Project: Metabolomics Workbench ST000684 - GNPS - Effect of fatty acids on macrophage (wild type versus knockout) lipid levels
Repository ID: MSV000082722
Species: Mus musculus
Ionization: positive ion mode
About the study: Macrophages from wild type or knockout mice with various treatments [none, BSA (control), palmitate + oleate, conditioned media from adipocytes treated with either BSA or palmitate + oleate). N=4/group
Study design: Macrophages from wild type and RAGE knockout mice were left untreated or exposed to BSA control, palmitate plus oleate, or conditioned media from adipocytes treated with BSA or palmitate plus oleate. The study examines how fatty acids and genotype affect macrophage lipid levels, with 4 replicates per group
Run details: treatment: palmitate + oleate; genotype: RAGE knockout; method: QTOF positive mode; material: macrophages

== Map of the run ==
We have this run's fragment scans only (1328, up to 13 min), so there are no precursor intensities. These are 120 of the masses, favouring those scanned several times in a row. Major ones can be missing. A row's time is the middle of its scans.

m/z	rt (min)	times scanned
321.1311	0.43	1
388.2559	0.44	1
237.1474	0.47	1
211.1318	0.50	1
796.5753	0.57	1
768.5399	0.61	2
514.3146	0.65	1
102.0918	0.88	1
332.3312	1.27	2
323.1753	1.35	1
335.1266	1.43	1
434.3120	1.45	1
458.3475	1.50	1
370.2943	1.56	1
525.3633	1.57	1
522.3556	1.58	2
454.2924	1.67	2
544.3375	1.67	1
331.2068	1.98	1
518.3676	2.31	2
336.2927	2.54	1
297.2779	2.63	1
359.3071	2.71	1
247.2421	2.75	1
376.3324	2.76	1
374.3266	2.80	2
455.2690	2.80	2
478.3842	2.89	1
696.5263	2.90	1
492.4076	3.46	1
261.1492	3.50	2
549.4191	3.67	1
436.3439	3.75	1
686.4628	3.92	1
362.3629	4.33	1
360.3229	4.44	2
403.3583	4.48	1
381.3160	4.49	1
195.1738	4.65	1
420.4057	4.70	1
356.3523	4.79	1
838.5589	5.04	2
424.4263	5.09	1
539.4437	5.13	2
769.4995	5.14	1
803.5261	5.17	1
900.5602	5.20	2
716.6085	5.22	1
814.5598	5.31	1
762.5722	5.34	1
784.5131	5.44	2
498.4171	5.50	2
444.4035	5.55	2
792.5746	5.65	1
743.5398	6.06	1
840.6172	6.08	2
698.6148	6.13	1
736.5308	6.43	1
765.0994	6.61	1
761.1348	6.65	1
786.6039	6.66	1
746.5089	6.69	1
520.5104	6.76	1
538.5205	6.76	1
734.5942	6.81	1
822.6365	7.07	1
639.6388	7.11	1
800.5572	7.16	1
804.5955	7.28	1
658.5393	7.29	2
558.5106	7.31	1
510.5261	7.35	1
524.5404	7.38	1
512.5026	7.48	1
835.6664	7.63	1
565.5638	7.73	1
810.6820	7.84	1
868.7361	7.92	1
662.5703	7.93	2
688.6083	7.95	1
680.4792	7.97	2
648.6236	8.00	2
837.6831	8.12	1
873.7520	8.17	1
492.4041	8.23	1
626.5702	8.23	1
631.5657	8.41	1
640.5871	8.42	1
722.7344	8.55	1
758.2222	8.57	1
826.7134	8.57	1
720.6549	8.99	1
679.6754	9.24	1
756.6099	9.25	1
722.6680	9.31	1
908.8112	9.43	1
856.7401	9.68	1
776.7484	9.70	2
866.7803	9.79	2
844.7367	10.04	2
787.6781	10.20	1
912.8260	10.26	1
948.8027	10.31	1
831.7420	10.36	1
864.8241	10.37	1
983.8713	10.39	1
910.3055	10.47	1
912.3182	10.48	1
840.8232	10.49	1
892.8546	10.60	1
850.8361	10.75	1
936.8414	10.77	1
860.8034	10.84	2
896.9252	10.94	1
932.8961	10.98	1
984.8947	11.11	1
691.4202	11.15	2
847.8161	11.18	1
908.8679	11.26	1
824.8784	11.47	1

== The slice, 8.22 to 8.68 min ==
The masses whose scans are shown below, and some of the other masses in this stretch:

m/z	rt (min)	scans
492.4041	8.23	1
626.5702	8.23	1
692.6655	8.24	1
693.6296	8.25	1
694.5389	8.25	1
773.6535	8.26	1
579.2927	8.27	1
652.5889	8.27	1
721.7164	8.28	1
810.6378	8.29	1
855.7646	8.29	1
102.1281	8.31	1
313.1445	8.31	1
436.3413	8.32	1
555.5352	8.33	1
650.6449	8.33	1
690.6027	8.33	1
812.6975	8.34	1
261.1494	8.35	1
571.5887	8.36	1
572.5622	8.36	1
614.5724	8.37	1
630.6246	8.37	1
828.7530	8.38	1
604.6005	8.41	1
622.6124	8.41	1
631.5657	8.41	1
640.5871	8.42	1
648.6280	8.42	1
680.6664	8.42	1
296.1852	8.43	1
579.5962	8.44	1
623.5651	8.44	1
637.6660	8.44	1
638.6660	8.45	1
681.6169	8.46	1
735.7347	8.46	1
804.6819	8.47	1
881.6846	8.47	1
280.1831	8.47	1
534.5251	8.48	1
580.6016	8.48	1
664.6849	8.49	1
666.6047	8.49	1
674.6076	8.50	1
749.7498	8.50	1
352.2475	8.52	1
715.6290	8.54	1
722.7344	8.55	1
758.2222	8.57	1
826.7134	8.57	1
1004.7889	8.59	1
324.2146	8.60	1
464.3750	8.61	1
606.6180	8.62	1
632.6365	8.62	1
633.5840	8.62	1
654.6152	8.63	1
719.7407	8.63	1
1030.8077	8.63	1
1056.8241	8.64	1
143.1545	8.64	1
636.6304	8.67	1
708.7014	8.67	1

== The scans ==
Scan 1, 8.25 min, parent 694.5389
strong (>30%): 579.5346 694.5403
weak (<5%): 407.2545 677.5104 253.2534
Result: Ion formula C37H77NO8P+; adduct and structure open.

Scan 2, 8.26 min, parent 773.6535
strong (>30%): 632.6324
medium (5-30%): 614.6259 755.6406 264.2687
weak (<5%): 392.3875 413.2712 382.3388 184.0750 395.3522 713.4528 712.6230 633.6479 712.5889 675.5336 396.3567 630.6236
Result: Tentatively the lipid PE-Cer 42:1;O2 (C44H89N2O6P, [M+H]+).
Assigned peaks: 264.2687: C18H34N+; 614.6259: C42H80NO+; 632.6324: C42H82NO2+; 755.6406: C44H88N2O5P+ loss of H2O

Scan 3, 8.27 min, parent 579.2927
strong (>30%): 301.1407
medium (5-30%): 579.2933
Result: Ion formula probably C32H44NaO8+. A better scan would help confirm this.
Assigned peaks: 301.1407: C16H22NaO4+; 579.2933: C32H44NaO8+ precursor

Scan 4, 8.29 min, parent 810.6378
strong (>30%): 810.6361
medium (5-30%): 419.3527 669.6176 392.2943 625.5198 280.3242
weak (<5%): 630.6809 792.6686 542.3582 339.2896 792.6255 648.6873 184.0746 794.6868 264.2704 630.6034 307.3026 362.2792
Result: Ion formula probably C47H89NO7P+.
Assigned peaks: 184.0746: C12H10NO+; 264.2704: C18H34N+; 339.2896: C21H39O3+; 419.3527: C27H47O3+; 542.3582: C29H53NO6P+; 669.6176: C45H81O3+; 792.6255: C47H87NO6P+ loss of H2O; 810.6361: C47H89NO7P+ precursor

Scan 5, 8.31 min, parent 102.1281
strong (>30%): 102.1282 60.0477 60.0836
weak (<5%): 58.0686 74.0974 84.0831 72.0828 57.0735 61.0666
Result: Ion formula probably C6H16N+. Much of the strong signal is not assigned to this ion.

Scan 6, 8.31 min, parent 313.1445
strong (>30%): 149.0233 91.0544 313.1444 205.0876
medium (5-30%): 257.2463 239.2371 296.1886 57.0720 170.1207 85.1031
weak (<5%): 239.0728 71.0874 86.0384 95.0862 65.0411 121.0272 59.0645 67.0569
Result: Likely Benzyl butyl phthalate, CCCCOC(=O)c1ccccc1C(=O)OCc1ccccc1 or a close isomer (C19H20O4, [M+H]+). Class: Benzene and substituted derivatives. A better scan would help confirm this.
Assigned peaks: 91.0544: C7H7+; 149.0233: C8H5O3+; 313.1444: C19H21O4+ precursor

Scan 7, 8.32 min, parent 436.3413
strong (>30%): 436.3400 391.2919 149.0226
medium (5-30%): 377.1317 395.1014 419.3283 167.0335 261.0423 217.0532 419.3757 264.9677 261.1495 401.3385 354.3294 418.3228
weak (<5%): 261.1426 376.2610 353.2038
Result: Ion formula probably C26H46NO4+. The call may need more than this one scan.

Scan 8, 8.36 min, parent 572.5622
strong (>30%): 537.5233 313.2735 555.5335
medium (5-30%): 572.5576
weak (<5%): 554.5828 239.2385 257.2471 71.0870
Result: Ion formula probably C35H74NO4+.
Assigned peaks: 313.2735: C19H37O3+; 537.5233: C35H69O3+ loss of H2O + NH3; 555.5335: C35H71O4+ loss of NH3; 572.5576: C35H74NO4+ precursor

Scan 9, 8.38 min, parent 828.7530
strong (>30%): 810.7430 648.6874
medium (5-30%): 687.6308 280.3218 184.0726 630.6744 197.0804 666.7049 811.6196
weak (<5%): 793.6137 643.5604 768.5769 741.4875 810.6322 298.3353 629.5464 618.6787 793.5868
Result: Losses from the precursor: H2O to 810.7430, C6H12O6 to 648.6874.

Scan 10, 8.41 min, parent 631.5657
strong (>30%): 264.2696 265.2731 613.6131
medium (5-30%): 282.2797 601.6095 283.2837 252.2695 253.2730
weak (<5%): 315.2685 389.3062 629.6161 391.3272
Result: Ion formula probably C41H75O4+. This ion alone may not settle the call.

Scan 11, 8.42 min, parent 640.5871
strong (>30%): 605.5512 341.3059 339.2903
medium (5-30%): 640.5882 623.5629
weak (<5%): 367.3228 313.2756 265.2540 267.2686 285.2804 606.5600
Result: The fragments point to diacylglycerol: DG 18:0_18:1, C39H74O5, [M+NH4]+.
Assigned peaks: 339.2903: C21H39O3+; 341.3059: C21H41O3+; 605.5512: C39H73O4+ loss of H2O + NH3; 623.5629: C39H75O5+ loss of NH3; 640.5882: C39H78NO5+ precursor

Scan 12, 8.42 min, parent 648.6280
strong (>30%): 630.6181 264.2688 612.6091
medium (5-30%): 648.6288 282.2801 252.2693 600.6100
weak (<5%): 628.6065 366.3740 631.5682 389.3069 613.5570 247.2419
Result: Fragments are those of a ceramide. Mass fits Cer 18:1;O2/24:1, C42H81NO3, as [M+H]+.
Assigned peaks: 252.2693: C17H34N+; 264.2688: C18H34N+; 282.2801: C18H36NO+; 600.6100: C41H78NO+ loss of CH4O2; 612.6091: C42H78NO+ loss of 2 H2O; 630.6181: C42H80NO2+ loss of H2O; 648.6288: C42H82NO3+ precursor

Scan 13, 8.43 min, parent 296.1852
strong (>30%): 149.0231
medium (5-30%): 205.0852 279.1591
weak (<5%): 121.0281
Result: Likely Dibutyl phthalate, CCCCOC(=O)c1ccccc1C(=O)OCCCC or a close isomer (C16H22O4, [M+NH4]+). Class: Benzene and substituted derivatives.
Possible structures for C16H22O4 [M+NH4]+ (probability): Dibutyl phthalate, CCCCOC(=O)c1ccccc1C(=O)OCCCC, p=0.45; Diisobutyl phthalate, CC(C)COC(=O)c1ccccc1C(=O)OCC(C)C, p=0.03; other, p=0.52
Assigned peaks: 149.0231: C8H5O3+; 279.1591: C16H23O4+ loss of NH3

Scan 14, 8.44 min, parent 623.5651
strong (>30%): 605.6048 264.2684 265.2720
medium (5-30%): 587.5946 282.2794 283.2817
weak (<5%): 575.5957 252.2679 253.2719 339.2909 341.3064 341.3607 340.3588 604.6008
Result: Comes out with scan 11, and together they fit one molecule, C39H74O5, as [M+NH4]+ there and [M+H]+ here. So this ion is probably C39H75O5+.

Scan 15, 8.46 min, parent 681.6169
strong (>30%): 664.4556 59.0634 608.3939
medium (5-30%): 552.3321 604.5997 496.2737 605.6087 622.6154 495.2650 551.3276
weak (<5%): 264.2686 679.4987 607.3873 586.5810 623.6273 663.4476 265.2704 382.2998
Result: Ion formula probably C41H81N2O5+. This ion alone may not settle the call.

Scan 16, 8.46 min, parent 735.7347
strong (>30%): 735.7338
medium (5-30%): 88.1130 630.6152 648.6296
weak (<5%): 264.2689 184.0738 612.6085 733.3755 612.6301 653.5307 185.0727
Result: Ranked ion formulas (unconfirmed): C47H95N2O3+ 0.25. By mass alone: 88.1130 C5H14N+.

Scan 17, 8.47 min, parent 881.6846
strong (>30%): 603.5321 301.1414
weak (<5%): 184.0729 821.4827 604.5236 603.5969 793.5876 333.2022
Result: Ion formula probably C53H94NaO8+.

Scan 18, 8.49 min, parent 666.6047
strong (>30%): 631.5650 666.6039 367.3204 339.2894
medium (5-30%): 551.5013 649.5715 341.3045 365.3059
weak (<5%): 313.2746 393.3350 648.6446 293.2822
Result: The fragments point to diacylglycerol: DG 18:1_20:1, C41H76O5, [M+NH4]+.
Assigned peaks: 339.2894: C21H39O3+; 341.3045: C21H41O3+; 365.3059: C23H41O3+; 367.3204: C23H43O3+; 551.5013: C35H67O4+; 631.5650: C41H75O4+ loss of H2O + NH3; 666.6039: C41H80NO5+ precursor

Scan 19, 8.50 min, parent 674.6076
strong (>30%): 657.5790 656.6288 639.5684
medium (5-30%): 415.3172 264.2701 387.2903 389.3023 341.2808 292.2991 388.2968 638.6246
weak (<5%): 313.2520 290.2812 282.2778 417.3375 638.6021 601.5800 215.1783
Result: Ion formula probably C43H80NO4+.
Assigned peaks: 264.2701: C18H34N+; 292.2991: C20H38N+; 313.2520: C22H33O+; 389.3023: C25H41O3+; 639.5684: C43H75O3+ loss of H2O + NH3; 657.5790: C43H77O4+ loss of NH3

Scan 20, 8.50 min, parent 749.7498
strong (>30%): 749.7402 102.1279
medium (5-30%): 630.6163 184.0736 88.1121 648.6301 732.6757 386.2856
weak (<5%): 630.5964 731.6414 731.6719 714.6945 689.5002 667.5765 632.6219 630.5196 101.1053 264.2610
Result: Ranked ion formulas (unconfirmed): C48H97N2O3+ 0.12. By mass alone: 102.1279 C6H16N+, 88.1121 C5H14N+.

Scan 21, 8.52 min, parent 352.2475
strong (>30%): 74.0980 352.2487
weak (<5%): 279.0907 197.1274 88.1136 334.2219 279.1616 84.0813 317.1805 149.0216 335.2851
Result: Ion formula C20H34NO4+; adduct and structure open. A better scan would help confirm this.

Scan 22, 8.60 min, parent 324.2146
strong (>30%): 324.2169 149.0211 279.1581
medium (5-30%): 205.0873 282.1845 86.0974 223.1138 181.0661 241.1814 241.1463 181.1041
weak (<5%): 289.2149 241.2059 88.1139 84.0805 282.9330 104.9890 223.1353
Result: Ion formula probably C18H30NO4+. A better scan would help confirm this.

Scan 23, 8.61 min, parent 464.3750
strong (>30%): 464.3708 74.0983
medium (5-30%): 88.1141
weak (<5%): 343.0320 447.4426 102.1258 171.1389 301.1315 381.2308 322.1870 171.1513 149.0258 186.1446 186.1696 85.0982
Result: Ion formula probably C28H50NO4+. A better scan would help confirm this.

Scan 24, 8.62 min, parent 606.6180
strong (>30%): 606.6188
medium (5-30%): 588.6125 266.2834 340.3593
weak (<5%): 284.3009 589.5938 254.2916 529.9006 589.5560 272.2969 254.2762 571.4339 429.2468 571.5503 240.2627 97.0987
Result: Ion formula probably C40H80NO2+. This ion alone may not settle the call.

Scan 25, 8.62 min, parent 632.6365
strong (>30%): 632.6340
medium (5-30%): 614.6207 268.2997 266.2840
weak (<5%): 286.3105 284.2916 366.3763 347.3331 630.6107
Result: Ion formula C42H82NO2+; adduct and structure open.
Assigned peaks: 266.2840: C18H36N+; 268.2997: C18H38N+; 286.3105: C18H40NO+; 614.6207: C42H80NO+ loss of H2O; 632.6340: C42H82NO2+ precursor

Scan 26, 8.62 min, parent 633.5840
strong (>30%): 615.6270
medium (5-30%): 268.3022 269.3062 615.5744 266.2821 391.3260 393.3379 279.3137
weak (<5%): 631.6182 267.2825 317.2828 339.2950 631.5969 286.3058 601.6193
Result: Ion formula probably C41H77O4+.

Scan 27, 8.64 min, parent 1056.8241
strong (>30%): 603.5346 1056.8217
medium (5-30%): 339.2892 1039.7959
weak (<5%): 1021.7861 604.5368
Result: Ion formula probably C60H115NO11P+.
Possible structures for C60H111O11P [M+NH4]+ (probability): CCCCCCCCC=CCCCCCCCC(=O)OCC(O)COP(=O)(O)OCC(COC(=O)CCCCCCCC=CCCCCCCCC)OC(=O)CCCCCCCC=CCCCCCCCC, p=0.10; CCCCCCCCC=CCCCCCCCC(=O)OCC(COP(=O)(O)OCC(CO)OC(=O)CCCCCCCC=CCCCCCCCC)OC(=O)CCCCCCCC=CCCCCCCCC, p=0.06; other, p=0.84
Assigned peaks: 339.2892: C21H39O3+; 603.5346: C39H71O4+; 1039.7959: C60H112O11P+ loss of NH3; 1056.8217: C60H115NO11P+ precursor

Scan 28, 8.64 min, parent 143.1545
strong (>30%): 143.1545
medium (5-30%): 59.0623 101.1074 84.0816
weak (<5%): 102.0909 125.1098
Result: C8H19N2+; most likely C8H18N2 as [M+H]+. No structure assigned. Class: Organonitrogen compounds.
Possible structures for C8H18N2 [M+H]+ (probability): N,N'-di(propan-2-yl)ethene-1,2-diamine, CC(C)NC=CNC(C)C, p=0.06; N,N'-di(propan-2-yl)ethanimidamide, CC(=NC(C)C)NC(C)C, p=0.06; other, p=0.88
Assigned peaks: 84.0816: C5H10N+ loss of C3H9N; 101.1074: C5H13N2+ loss of C3H6; 143.1545: C8H19N2+ precursor

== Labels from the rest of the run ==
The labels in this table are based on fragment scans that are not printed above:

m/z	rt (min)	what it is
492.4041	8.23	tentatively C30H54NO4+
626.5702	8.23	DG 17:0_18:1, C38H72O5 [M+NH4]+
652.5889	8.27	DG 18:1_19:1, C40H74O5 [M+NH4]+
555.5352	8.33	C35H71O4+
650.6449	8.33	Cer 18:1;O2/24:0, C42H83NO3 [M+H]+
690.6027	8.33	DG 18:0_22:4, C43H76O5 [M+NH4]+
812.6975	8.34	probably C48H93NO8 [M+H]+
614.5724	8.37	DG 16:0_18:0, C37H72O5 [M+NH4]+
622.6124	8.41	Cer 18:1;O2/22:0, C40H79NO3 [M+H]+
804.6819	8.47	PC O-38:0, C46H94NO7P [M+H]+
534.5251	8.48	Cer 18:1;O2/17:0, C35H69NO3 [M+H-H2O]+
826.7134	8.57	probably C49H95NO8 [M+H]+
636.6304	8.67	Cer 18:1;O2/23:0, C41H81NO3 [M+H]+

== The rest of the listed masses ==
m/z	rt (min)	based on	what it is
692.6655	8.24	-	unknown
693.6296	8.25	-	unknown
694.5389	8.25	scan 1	probably C37H77NO8P+
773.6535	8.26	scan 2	tentatively PE-Cer 42:1;O2, C44H89N2O6P [M+H]+
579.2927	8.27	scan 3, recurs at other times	tentatively C32H44NaO8+ (perhaps background, or a peak's tail)
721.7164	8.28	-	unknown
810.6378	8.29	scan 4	tentatively C47H89NO7P+
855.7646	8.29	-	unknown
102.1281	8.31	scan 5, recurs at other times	tentatively C6H16N+ (the spectrum may be mixed) (perhaps background, or a peak's tail)
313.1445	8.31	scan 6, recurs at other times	likely Benzyl butyl phthalate or an isomer, C19H20O4 [M+H]+, usually a lab contaminant (perhaps background, or a peak's tail)
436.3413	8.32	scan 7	tentatively C26H46NO4+
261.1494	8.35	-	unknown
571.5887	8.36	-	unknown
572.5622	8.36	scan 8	tentatively C35H74NO4+
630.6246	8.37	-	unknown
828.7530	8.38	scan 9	unknown
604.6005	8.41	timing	probably [M+H-H2O]+ of the molecule that gives 622.6124 (Cer 18:1;O2/22:0)
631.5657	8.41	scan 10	tentatively C41H75O4+
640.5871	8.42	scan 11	DG 18:0_18:1, C39H74O5 [M+NH4]+
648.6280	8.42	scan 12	Cer 18:1;O2/24:1, C42H81NO3 [M+H]+
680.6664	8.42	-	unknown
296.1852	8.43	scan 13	likely Dibutyl phthalate or an isomer, C16H22O4 [M+NH4]+, usually a lab contaminant
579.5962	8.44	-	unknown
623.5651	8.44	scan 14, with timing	probably [M+H]+ of the molecule that gives 640.5871 (DG 18:0_18:1)
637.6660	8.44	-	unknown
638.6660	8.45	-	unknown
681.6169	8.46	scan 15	tentatively C41H81N2O5+
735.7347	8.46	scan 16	unknown
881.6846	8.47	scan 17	tentatively C53H94NaO8+
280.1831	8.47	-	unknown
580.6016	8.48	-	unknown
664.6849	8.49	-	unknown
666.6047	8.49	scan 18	DG 18:1_20:1, C41H76O5 [M+NH4]+
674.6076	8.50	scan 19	tentatively C43H80NO4+
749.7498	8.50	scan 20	unknown
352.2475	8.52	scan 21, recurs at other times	probably C20H34NO4+ (perhaps background, or a peak's tail)
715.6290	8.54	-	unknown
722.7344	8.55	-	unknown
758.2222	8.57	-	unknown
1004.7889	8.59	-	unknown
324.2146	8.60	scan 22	tentatively C18H30NO4+
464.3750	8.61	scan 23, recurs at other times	tentatively C28H50NO4+ (perhaps background, or a peak's tail)
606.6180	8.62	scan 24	tentatively C40H80NO2+
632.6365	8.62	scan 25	C42H82NO2+
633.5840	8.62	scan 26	tentatively C41H77O4+
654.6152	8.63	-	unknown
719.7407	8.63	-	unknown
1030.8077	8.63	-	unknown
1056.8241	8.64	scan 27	tentatively C60H115NO11P+
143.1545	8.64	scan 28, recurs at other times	probably C8H18N2 [M+H]+ (perhaps background, or a peak's tail)
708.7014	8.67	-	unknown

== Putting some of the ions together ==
- At 8.41 min, 2 masses probably come from one molecule, Cer 18:1;O2/22:0 (C40H79NO3): 622.6124 [M+H]+ and 604.6005 [M+H-H2O]+.
- At 8.42 min, 2 masses probably come from one molecule, DG 18:0_18:1 (C39H74O5): 640.5871 [M+NH4]+ and 623.5651 [M+H]+.